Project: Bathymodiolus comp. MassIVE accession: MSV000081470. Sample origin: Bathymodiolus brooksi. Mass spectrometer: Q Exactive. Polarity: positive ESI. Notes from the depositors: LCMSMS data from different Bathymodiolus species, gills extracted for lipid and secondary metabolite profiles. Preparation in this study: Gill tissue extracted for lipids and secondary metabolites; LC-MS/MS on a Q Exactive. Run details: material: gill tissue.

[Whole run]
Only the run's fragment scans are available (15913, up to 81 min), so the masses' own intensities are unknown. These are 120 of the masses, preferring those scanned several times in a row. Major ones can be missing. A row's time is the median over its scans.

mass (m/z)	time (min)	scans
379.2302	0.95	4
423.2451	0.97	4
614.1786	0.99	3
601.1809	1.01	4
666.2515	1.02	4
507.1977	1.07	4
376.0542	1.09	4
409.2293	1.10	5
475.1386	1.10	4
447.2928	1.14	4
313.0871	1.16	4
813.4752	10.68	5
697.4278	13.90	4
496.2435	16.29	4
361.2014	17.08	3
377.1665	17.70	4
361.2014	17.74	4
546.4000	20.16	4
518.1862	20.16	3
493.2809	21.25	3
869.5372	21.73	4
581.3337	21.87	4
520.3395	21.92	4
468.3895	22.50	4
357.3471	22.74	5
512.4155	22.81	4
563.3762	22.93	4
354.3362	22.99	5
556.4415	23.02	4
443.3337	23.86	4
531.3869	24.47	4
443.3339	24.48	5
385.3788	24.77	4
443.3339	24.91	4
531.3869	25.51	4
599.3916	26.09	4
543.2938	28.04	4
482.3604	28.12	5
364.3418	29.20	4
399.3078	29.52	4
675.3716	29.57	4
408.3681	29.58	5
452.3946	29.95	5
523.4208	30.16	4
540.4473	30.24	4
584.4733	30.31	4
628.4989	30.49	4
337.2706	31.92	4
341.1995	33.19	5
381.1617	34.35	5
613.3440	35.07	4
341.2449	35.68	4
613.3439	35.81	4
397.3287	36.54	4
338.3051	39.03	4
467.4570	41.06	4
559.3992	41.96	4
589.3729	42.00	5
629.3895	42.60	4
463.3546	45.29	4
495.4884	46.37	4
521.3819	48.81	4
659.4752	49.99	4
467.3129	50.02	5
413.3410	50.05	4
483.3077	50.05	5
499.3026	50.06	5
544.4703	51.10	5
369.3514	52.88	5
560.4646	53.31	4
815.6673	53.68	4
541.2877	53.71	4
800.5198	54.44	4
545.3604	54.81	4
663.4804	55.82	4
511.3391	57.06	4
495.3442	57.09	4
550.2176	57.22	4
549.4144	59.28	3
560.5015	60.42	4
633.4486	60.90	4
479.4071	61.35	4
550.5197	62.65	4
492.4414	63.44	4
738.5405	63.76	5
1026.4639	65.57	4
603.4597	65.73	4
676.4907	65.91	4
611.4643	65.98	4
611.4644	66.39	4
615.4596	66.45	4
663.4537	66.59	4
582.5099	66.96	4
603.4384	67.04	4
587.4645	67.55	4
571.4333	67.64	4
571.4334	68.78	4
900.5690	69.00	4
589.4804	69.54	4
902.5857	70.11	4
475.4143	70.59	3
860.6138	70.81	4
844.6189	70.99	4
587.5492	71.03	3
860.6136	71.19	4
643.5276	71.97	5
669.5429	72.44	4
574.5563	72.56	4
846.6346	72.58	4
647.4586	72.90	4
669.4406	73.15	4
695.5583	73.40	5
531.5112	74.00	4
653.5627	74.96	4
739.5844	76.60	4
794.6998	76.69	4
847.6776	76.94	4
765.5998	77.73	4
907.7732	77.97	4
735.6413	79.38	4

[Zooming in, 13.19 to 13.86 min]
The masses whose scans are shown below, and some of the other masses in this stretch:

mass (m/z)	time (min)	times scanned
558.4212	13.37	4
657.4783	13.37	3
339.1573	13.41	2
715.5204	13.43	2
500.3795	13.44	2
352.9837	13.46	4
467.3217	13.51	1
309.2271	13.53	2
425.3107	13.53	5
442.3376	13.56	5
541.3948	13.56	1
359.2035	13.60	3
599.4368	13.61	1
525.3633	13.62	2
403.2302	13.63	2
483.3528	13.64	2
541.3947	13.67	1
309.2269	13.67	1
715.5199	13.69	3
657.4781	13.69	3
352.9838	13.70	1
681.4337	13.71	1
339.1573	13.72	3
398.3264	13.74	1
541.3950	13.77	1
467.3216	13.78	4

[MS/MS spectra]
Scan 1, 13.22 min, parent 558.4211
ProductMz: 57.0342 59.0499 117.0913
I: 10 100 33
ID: PPG (9), CC(O)COC(C)COC(C)COC(C)COC(C)COC(C)COC(C)COC(C)COC(C)CO or a close isomer (C27H56O10, [M+NH4]+). Confidence 0.93.
Structure candidates for C27H56O10 [M+NH4]+, most likely first:
PPG (9), CC(O)COC(C)COC(C)COC(C)COC(C)COC(C)COC(C)COC(C)COC(C)CO 0.49
none of these 0.51
Fragment ions:
117.0913: C6H13O2+
59.0499: C3H7O+
57.0342: C3H5O+

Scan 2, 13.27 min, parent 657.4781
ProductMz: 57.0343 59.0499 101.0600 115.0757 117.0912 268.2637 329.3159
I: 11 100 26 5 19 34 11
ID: C33H68O12, seen as [M+H]+; assigned to PPG (11), CC(O)COC(C)COC(C)COC(C)COC(C)COC(C)COC(C)COC(C)COC(C)COC(C)COC(C)CO. Confidence 0.92. Likely class: Organooxygen compounds.
Structure candidates for C33H68O12 [M+H]+, most likely first:
PPG (11), CC(O)COC(C)COC(C)COC(C)COC(C)COC(C)COC(C)COC(C)COC(C)COC(C)COC(C)CO 0.92
none of these 0.08
Fragment ions:
117.0912: C6H13O2+
115.0757: C6H11O2+
101.0600: C5H9O2+
59.0499: C3H7O+
57.0343: C3H5O+

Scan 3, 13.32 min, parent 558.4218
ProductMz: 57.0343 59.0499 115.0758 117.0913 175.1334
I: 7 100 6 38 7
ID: PPG (9), CC(O)COC(C)COC(C)COC(C)COC(C)COC(C)COC(C)COC(C)COC(C)CO or a close isomer (C27H56O10, [M+NH4]+). Confidence 0.93.
Structure candidates for C27H56O10 [M+NH4]+, most likely first:
PPG (9), CC(O)COC(C)COC(C)COC(C)COC(C)COC(C)COC(C)COC(C)COC(C)CO 0.49
none of these 0.51
Fragment ions:
175.1334: C9H19O3+
117.0913: C6H13O2+
115.0758: C6H11O2+
59.0499: C3H7O+
57.0343: C3H5O+

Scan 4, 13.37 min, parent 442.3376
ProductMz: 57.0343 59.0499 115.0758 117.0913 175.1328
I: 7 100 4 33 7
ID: [M+NH4]+ of C21H44O8, probably PPG (7), CC(O)COC(C)COC(C)COC(C)COC(C)COC(C)COC(C)CO. Confidence 0.85. Likely class: Organooxygen compounds.
Structure candidates for C21H44O8 [M+NH4]+, most likely first:
PPG (7), CC(O)COC(C)COC(C)COC(C)COC(C)COC(C)COC(C)CO 0.85
CC(O)COCC(C)OCC(C)OCC(C)OCC(C)OCC(C)OCC(C)O 0.03
none of these 0.12
Fragment ions:
175.1328: C9H19O3+
117.0913: C6H13O2+
115.0758: C6H11O2+
59.0499: C3H7O+
57.0343: C3H5O+

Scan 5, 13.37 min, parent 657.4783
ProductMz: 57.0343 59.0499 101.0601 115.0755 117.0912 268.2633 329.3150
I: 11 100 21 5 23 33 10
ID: C33H68O12, seen as [M+H]+; assigned to PPG (11), CC(O)COC(C)COC(C)COC(C)COC(C)COC(C)COC(C)COC(C)COC(C)COC(C)COC(C)CO. Confidence 0.92.
Structure candidates for C33H68O12 [M+H]+, most likely first:
PPG (11), CC(O)COC(C)COC(C)COC(C)COC(C)COC(C)COC(C)COC(C)COC(C)COC(C)COC(C)CO 0.92
none of these 0.08
Fragment ions:
117.0912: C6H13O2+
115.0755: C6H11O2+
101.0601: C5H9O2+
59.0499: C3H7O+
57.0343: C3H5O+

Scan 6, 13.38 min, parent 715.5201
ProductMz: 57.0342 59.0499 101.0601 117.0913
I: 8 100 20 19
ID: [M+H]+ of C36H74O13, probably PPG (12), CC(O)COC(C)COC(C)COC(C)COC(C)COC(C)COC(C)COC(C)COC(C)COC(C)COC(C)COC(C)CO. Confidence 0.90. Likely class: Organooxygen compounds.
Structure candidates for C36H74O13 [M+H]+, most likely first:
PPG (12), CC(O)COC(C)COC(C)COC(C)COC(C)COC(C)COC(C)COC(C)COC(C)COC(C)COC(C)COC(C)CO 0.90
none of these 0.10
Fragment ions:
117.0913: C6H13O2+
101.0601: C5H9O2+
59.0499: C3H7O+
57.0342: C3H5O+

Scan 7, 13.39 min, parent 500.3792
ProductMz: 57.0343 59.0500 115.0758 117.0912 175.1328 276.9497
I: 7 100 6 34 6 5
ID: [M+NH4]+ of C24H50O9, probably PPG (8), CC(O)COC(C)COC(C)COC(C)COC(C)COC(C)COC(C)COC(C)CO. Confidence 0.72.
Structure candidates for C24H50O9 [M+NH4]+, most likely first:
PPG (8), CC(O)COC(C)COC(C)COC(C)COC(C)COC(C)COC(C)COC(C)CO 0.72
CC(O)COC(C)COC(C)COC(C)COCC(C)OCC(C)OCC(C)OCC(C)O 0.06
none of these 0.22
Fragment ions:
175.1328: C9H19O3+
117.0912: C6H13O2+
115.0758: C6H11O2+
59.0500: C3H7O+
57.0343: C3H5O+

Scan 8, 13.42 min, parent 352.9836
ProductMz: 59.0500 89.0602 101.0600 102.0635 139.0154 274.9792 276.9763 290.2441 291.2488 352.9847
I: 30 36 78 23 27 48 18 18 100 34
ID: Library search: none. No formula scored well. Small ions: 101.0600 C5H9O2+, 89.0602 C4H9O2+.

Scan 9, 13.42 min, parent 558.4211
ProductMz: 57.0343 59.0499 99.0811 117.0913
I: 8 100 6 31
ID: PPG (9), CC(O)COC(C)COC(C)COC(C)COC(C)COC(C)COC(C)COC(C)COC(C)CO or a close isomer (C27H56O10, [M+NH4]+). Confidence 0.93. Likely class: Organooxygen compounds.
Structure candidates for C27H56O10 [M+NH4]+, most likely first:
PPG (9), CC(O)COC(C)COC(C)COC(C)COC(C)COC(C)COC(C)COC(C)COC(C)CO 0.49
none of these 0.51
Fragment ions:
117.0913: C6H13O2+
99.0811: C6H11O+
59.0499: C3H7O+
57.0343: C3H5O+

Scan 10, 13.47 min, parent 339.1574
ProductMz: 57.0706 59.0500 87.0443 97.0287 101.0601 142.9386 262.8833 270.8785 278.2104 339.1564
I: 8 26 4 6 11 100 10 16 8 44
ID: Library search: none. No formula scored well. Small ions: 101.0601 C5H9O2+, 97.0287 C5H5O2+.

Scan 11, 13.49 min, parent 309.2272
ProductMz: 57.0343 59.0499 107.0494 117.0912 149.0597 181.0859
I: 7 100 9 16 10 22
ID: Likely formula C15H32O6 ([M+H]+, ion C15H33O6+). Confidence 0.99. Likely class: Organooxygen compounds.
Structure candidates for C15H32O6 [M+H]+, most likely first:
PPG (5), CC(O)COC(C)COC(C)COC(C)COC(C)CO 0.14
CC(O)COCC(C)OC(C)COCC(C)OC(C)CO 0.05
none of these 0.81
Fragment ions:
117.0912: C6H13O2+
107.0494: C7H7O+
59.0499: C3H7O+
57.0343: C3H5O+

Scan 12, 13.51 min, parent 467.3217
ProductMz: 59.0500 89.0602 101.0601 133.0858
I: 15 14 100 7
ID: The ion is C23H47O9+. Confidence 0.98.
Fragment ions:
133.0858: C6H13O3+
101.0601: C5H9O2+
89.0602: C4H9O2+
59.0500: C3H7O+

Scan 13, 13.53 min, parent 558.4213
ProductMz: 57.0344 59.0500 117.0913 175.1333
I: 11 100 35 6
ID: PPG (9), CC(O)COC(C)COC(C)COC(C)COC(C)COC(C)COC(C)COC(C)COC(C)CO or a close isomer (C27H56O10, [M+NH4]+). Confidence 0.93. Likely class: Organooxygen compounds.
Structure candidates for C27H56O10 [M+NH4]+, most likely first:
PPG (9), CC(O)COC(C)COC(C)COC(C)COC(C)COC(C)COC(C)COC(C)COC(C)CO 0.49
none of these 0.51
Fragment ions:
175.1333: C9H19O3+
117.0913: C6H13O2+
59.0500: C3H7O+
57.0344: C3H5O+

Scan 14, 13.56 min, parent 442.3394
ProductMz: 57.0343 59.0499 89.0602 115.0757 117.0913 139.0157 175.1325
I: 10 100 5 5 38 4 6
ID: PPG (7), CC(O)COC(C)COC(C)COC(C)COC(C)COC(C)COC(C)CO or a close isomer (C21H44O8, [M+NH4]+). Confidence 0.93.
Structure candidates for C21H44O8 [M+NH4]+, most likely first:
PPG (7), CC(O)COC(C)COC(C)COC(C)COC(C)COC(C)COC(C)CO 0.34
CC(O)COCC(C)OCC(C)OCC(C)OCC(C)OCC(C)OCC(C)O 0.06
none of these 0.60
Fragment ions:
175.1325: C9H19O3+
117.0913: C6H13O2+
115.0757: C6H11O2+
89.0602: C4H9O2+
59.0499: C3H7O+
57.0343: C3H5O+

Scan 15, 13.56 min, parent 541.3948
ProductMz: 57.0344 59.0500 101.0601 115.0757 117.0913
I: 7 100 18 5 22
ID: [M+H]+, C27H56O10, CC(O)COC(C)COC(C)COC(C)COC(C)COC(C)COC(C)COC(C)COC(C)CO, PPG (9) [level 2].
Fragment ions:
117.0913: C6H13O2+
115.0757: C6H11O2+
59.0500: C3H7O+
57.0344: C3H5O+

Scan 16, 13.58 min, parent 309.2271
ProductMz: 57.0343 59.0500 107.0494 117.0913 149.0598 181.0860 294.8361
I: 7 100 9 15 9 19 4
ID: Likely formula C15H32O6 ([M+H]+, ion C15H33O6+). Confidence 0.99.
Structure candidates for C15H32O6 [M+H]+, most likely first:
PPG (5), CC(O)COC(C)COC(C)COC(C)COC(C)CO 0.14
CC(O)COCC(C)OC(C)COCC(C)OC(C)CO 0.05
none of these 0.81
Fragment ions:
117.0913: C6H13O2+
107.0494: C7H7O+
59.0500: C3H7O+
57.0343: C3H5O+

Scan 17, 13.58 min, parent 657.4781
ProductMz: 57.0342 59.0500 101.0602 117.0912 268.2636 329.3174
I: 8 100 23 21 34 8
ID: C33H68O12, seen as [M+H]+; assigned to PPG (11), CC(O)COC(C)COC(C)COC(C)COC(C)COC(C)COC(C)COC(C)COC(C)COC(C)COC(C)CO. Confidence 0.92.
Structure candidates for C33H68O12 [M+H]+, most likely first:
PPG (11), CC(O)COC(C)COC(C)COC(C)COC(C)COC(C)COC(C)COC(C)COC(C)COC(C)COC(C)CO 0.92
none of these 0.08
Fragment ions:
117.0912: C6H13O2+
101.0602: C5H9O2+
59.0500: C3H7O+
57.0342: C3H5O+

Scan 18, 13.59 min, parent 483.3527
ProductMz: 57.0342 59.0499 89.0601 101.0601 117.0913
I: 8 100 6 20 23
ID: Neutral formula C24H50O9 ([M+H]+); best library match PPG (8), SMILES CC(O)COC(C)COC(C)COC(C)COC(C)COC(C)COC(C)COC(C)CO.
Fragment ions:
117.0913: C6H13O2+
59.0499: C3H7O+
57.0342: C3H5O+

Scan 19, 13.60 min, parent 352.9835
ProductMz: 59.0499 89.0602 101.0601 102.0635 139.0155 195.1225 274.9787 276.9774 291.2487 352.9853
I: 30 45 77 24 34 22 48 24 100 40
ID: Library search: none. No formula scored well. Small ions: 101.0601 C5H9O2+, 89.0602 C4H9O2+.

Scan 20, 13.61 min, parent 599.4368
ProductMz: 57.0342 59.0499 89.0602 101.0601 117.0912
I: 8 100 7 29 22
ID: [M+H]+ of C30H62O11; a weak lead is CC(O)COC(C)COC(C)COC(C)COC(C)COCC(C)OCC(C)OCC(C)OCC(C)OCC(C)O or something close to it. Confidence 0.52. Likely class: Organooxygen compounds.
Fragment ions:
117.0912: C6H13O2+
101.0601: C5H9O2+
89.0602: C4H9O2+
59.0499: C3H7O+
57.0342: C3H5O+

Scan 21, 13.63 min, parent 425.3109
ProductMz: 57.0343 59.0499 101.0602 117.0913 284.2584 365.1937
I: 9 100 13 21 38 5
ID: [M+H]+ of C21H44O8, probably PPG (7), CC(O)COC(C)COC(C)COC(C)COC(C)COC(C)COC(C)CO. Confidence 0.71.
Structure candidates for C21H44O8 [M+H]+, most likely first:
PPG (7), CC(O)COC(C)COC(C)COC(C)COC(C)COC(C)COC(C)CO 0.71
none of these 0.29
Fragment ions:
117.0913: C6H13O2+
101.0602: C5H9O2+
59.0499: C3H7O+
57.0343: C3H5O+

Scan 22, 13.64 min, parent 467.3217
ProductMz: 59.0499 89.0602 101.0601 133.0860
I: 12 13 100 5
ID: The ion is C23H47O9+. Confidence 0.98.
Fragment ions:
133.0860: C6H13O3+
101.0601: C5H9O2+
89.0602: C4H9O2+
59.0499: C3H7O+

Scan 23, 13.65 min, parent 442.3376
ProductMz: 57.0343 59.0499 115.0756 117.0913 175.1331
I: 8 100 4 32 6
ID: [M+NH4]+ of C21H44O8, probably PPG (7), CC(O)COC(C)COC(C)COC(C)COC(C)COC(C)COC(C)CO. Confidence 0.85. Likely class: Organooxygen compounds.
Structure candidates for C21H44O8 [M+NH4]+, most likely first:
PPG (7), CC(O)COC(C)COC(C)COC(C)COC(C)COC(C)COC(C)CO 0.85
CC(O)COCC(C)OCC(C)OCC(C)OCC(C)OCC(C)OCC(C)O 0.03
none of these 0.12
Fragment ions:
175.1331: C9H19O3+
117.0913: C6H13O2+
115.0756: C6H11O2+
59.0499: C3H7O+
57.0343: C3H5O+

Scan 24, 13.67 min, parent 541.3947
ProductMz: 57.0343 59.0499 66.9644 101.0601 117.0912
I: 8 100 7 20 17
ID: PPG (9), C27H56O10, [M+H]+, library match (level 2). SMILES CC(O)COC(C)COC(C)COC(C)COC(C)COC(C)COC(C)COC(C)COC(C)CO.
Fragment ions:
117.0912: C6H13O2+
59.0499: C3H7O+
57.0343: C3H5O+

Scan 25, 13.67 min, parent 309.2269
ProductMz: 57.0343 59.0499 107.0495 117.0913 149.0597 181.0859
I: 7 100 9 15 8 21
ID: Likely formula C15H32O6 ([M+H]+, ion C15H33O6+). Confidence 0.99.
Structure candidates for C15H32O6 [M+H]+, most likely first:
PPG (5), CC(O)COC(C)COC(C)COC(C)COC(C)CO 0.14
CC(O)COCC(C)OC(C)COCC(C)OC(C)CO 0.05
none of these 0.81
Fragment ions:
117.0913: C6H13O2+
107.0495: C7H7O+
59.0499: C3H7O+
57.0343: C3H5O+

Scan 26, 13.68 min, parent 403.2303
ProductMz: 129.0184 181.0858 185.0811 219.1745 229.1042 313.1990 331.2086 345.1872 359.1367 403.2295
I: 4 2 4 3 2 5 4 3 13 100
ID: Best ion formula, uncertain: C18H36NaO8+.

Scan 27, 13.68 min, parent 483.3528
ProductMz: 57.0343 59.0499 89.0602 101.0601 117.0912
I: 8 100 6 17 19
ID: [M+H]+ of PPG (8) (C24H50O9); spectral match. CC(O)COC(C)COC(C)COC(C)COC(C)COC(C)COC(C)COC(C)CO.
Fragment ions:
117.0912: C6H13O2+
59.0499: C3H7O+
57.0343: C3H5O+

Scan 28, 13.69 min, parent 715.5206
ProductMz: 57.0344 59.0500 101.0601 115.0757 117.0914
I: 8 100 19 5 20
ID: [M+H]+ of C36H74O13, probably PPG (12), CC(O)COC(C)COC(C)COC(C)COC(C)COC(C)COC(C)COC(C)COC(C)COC(C)COC(C)COC(C)CO. Confidence 0.90. Likely class: Organooxygen compounds.
Structure candidates for C36H74O13 [M+H]+, most likely first:
PPG (12), CC(O)COC(C)COC(C)COC(C)COC(C)COC(C)COC(C)COC(C)COC(C)COC(C)COC(C)COC(C)CO 0.90
none of these 0.10
Fragment ions:
117.0914: C6H13O2+
115.0757: C6H11O2+
101.0601: C5H9O2+
59.0500: C3H7O+
57.0344: C3H5O+

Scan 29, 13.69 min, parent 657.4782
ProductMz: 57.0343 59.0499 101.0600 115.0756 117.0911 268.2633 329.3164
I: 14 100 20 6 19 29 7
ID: C33H68O12, seen as [M+H]+; assigned to PPG (11), CC(O)COC(C)COC(C)COC(C)COC(C)COC(C)COC(C)COC(C)COC(C)COC(C)COC(C)CO. Confidence 0.92.
Structure candidates for C33H68O12 [M+H]+, most likely first:
PPG (11), CC(O)COC(C)COC(C)COC(C)COC(C)COC(C)COC(C)COC(C)COC(C)COC(C)COC(C)CO 0.92
none of these 0.08
Fragment ions:
117.0911: C6H13O2+
115.0756: C6H11O2+
101.0600: C5H9O2+
59.0499: C3H7O+
57.0343: C3H5O+

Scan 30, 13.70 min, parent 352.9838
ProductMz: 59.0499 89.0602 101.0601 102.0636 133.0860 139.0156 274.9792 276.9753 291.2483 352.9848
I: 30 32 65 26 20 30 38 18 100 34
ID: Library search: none. No formula scored well. Small ions: 133.0860 C6H13O3+, 101.0601 C5H9O2+, 89.0602 C4H9O2+.

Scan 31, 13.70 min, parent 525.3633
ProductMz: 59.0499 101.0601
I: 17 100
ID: The ion is C26H53O10+. Confidence 0.94.
Fragment ions:
101.0601: C5H9O2+
59.0499: C3H7O+

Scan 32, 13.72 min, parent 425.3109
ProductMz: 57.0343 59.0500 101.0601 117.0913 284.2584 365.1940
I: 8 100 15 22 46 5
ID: Likely PPG (7), CC(O)COC(C)COC(C)COC(C)COC(C)COC(C)COC(C)CO or a close isomer (C21H44O8, [M+H]+). Confidence 0.89. Likely class: Organooxygen compounds.
Structure candidates for C21H44O8 [M+H]+, most likely first:
PPG (7), CC(O)COC(C)COC(C)COC(C)COC(C)COC(C)COC(C)CO 0.49
OCCCOCCCOCCCOCCCOCCCOCCCOCCCO 0.03
none of these 0.48
Fragment ions:
117.0913: C6H13O2+
101.0601: C5H9O2+
59.0500: C3H7O+
57.0343: C3H5O+

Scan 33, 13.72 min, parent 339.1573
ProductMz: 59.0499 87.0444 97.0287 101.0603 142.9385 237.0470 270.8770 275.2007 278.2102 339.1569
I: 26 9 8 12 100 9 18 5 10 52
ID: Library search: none. No formula scored well. Small ions: 101.0603 C5H9O2+, 97.0287 C5H5O2+, 87.0444 C4H7O2+.

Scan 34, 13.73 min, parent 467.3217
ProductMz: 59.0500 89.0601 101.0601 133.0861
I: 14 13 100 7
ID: The ion is C23H47O9+. Confidence 0.98.
Fragment ions:
133.0861: C6H13O3+
101.0601: C5H9O2+
89.0601: C4H9O2+
59.0500: C3H7O+

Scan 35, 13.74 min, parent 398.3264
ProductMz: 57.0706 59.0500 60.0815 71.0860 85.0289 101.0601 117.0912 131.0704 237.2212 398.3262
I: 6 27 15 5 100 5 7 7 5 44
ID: Fragments are those of a acylcarnitine. Mass fits CAR 16:1, C23H43NO4, as [M+H]+.
Fragment ions:
398.3262: C23H44NO4+ precursor
237.2212: C16H29O+
131.0704: C6H11O3+
117.0912: C6H13O2+
101.0601: C5H9O2+
85.0289: C4H5O2+
71.0860: C5H11+
60.0815: C3H10N+
59.0500: C3H7O+
57.0706: C4H9+

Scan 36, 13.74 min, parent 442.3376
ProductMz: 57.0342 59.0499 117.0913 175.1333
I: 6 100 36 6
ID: [M+NH4]+ of C21H44O8, probably PPG (7), CC(O)COC(C)COC(C)COC(C)COC(C)COC(C)COC(C)CO. Confidence 0.85.
Structure candidates for C21H44O8 [M+NH4]+, most likely first:
PPG (7), CC(O)COC(C)COC(C)COC(C)COC(C)COC(C)COC(C)CO 0.85
CC(O)COCC(C)OCC(C)OCC(C)OCC(C)OCC(C)OCC(C)O 0.03
none of these 0.12
Fragment ions:
175.1333: C9H19O3+
117.0913: C6H13O2+
59.0499: C3H7O+
57.0342: C3H5O+

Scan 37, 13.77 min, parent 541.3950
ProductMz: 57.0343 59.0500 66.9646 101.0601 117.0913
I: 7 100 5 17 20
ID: Putatively PPG (9) (C27H56O10, [M+H]+): CC(O)COC(C)COC(C)COC(C)COC(C)COC(C)COC(C)COC(C)COC(C)CO Isomers are not excluded.
Fragment ions:
117.0913: C6H13O2+
59.0500: C3H7O+
57.0343: C3H5O+

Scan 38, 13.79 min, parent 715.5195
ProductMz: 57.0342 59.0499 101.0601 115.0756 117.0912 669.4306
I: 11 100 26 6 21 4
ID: [M+H]+ of C36H74O13, probably PPG (12), CC(O)COC(C)COC(C)COC(C)COC(C)COC(C)COC(C)COC(C)COC(C)COC(C)COC(C)COC(C)CO. Confidence 0.90. Likely class: Organooxygen compounds.
Structure candidates for C36H74O13 [M+H]+, most likely first:
PPG (12), CC(O)COC(C)COC(C)COC(C)COC(C)COC(C)COC(C)COC(C)COC(C)COC(C)COC(C)COC(C)CO 0.90
none of these 0.10
Fragment ions:
117.0912: C6H13O2+
115.0756: C6H11O2+
101.0601: C5H9O2+
59.0499: C3H7O+
57.0342: C3H5O+

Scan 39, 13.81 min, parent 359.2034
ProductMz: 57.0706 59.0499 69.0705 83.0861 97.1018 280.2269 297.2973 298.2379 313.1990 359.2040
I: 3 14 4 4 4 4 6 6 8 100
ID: Best ion formula, uncertain: C16H32NaO7+. The call may need more than this one scan. Confidence 0.51.
Fragment ions:
359.2040: C16H32NaO7+ precursor
313.1990: C15H30NaO5+ (loss of CH2O2)
97.1018: C7H13+
83.0861: C6H11+
69.0705: C5H9+
59.0499: C3H7O+
57.0706: C4H9+

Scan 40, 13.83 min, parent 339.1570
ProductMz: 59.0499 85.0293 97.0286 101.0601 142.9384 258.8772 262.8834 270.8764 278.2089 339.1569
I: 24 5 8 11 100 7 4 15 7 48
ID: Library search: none. No formula scored well. Small ions: 101.0601 C5H9O2+, 97.0286 C5H5O2+.

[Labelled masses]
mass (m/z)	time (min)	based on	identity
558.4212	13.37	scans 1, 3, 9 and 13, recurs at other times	PPG (9) or an isomer, C27H56O10 [M+NH4]+, usually a lab contaminant (perhaps background, or a peak's tail)
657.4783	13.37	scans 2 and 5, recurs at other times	PPG (11), C33H68O12 [M+H]+, usually a lab contaminant (perhaps background, or a peak's tail)
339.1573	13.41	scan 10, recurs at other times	no label (perhaps background, or a peak's tail)
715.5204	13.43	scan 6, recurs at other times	likely PPG (12), C36H74O13 [M+H]+, usually a lab contaminant (perhaps background, or a peak's tail)
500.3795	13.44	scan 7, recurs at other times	likely PPG (8), C24H50O9 [M+NH4]+, usually a lab contaminant (perhaps background, or a peak's tail)
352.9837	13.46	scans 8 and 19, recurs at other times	no label (perhaps background, or a peak's tail)
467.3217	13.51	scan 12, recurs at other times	C23H47O9+ (perhaps background, or a peak's tail)
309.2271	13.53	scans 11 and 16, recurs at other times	probably C15H32O6 [M+H]+ (perhaps background, or a peak's tail)
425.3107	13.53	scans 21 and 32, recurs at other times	likely PPG (7), C21H44O8 [M+H]+, usually a lab contaminant (perhaps background, or a peak's tail)
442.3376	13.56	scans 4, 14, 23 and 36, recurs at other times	likely PPG (7), C21H44O8 [M+NH4]+, usually a lab contaminant (perhaps background, or a peak's tail)
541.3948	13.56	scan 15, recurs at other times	putatively PPG (9), C27H56O10 [M+H]+, usually a lab contaminant (perhaps background, or a peak's tail)
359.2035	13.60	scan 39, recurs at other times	tentatively C16H32NaO7+ (perhaps background, or a peak's tail)
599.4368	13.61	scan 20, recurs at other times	tentatively CC(O)COC(C)COC(C)COC(C)COC(C)COCC(C)OCC(C)OCC(C)OCC(C)OCC(C)O or an isomer, C30H62O11 [M+H]+, usually a lab contaminant (perhaps background, or a peak's tail)
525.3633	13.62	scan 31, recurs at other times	C26H53O10+ (perhaps background, or a peak's tail)
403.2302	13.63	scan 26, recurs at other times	tentatively C18H36NaO8+ (perhaps background, or a peak's tail)
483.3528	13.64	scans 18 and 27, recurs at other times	putatively PPG (8), C24H50O9 [M+H]+, usually a lab contaminant (perhaps background, or a peak's tail)
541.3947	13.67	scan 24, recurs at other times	putatively PPG (9), C27H56O10 [M+H]+, usually a lab contaminant (perhaps background, or a peak's tail)
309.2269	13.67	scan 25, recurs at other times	probably C15H32O6 [M+H]+ (perhaps background, or a peak's tail)
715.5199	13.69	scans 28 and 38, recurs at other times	likely PPG (12), C36H74O13 [M+H]+, usually a lab contaminant (perhaps background, or a peak's tail)
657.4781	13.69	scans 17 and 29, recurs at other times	PPG (11), C33H68O12 [M+H]+, usually a lab contaminant (perhaps background, or a peak's tail)
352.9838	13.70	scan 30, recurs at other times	no label (perhaps background, or a peak's tail)
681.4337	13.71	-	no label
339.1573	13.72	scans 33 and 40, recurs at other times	no label (perhaps background, or a peak's tail)
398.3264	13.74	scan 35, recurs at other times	CAR 16:1, C23H43NO4 [M+H]+ (perhaps background, or a peak's tail)
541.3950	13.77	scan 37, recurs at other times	putatively PPG (9), C27H56O10 [M+H]+, usually a lab contaminant (perhaps background, or a peak's tail)
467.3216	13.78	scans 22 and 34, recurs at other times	C23H47O9+ (perhaps background, or a peak's tail)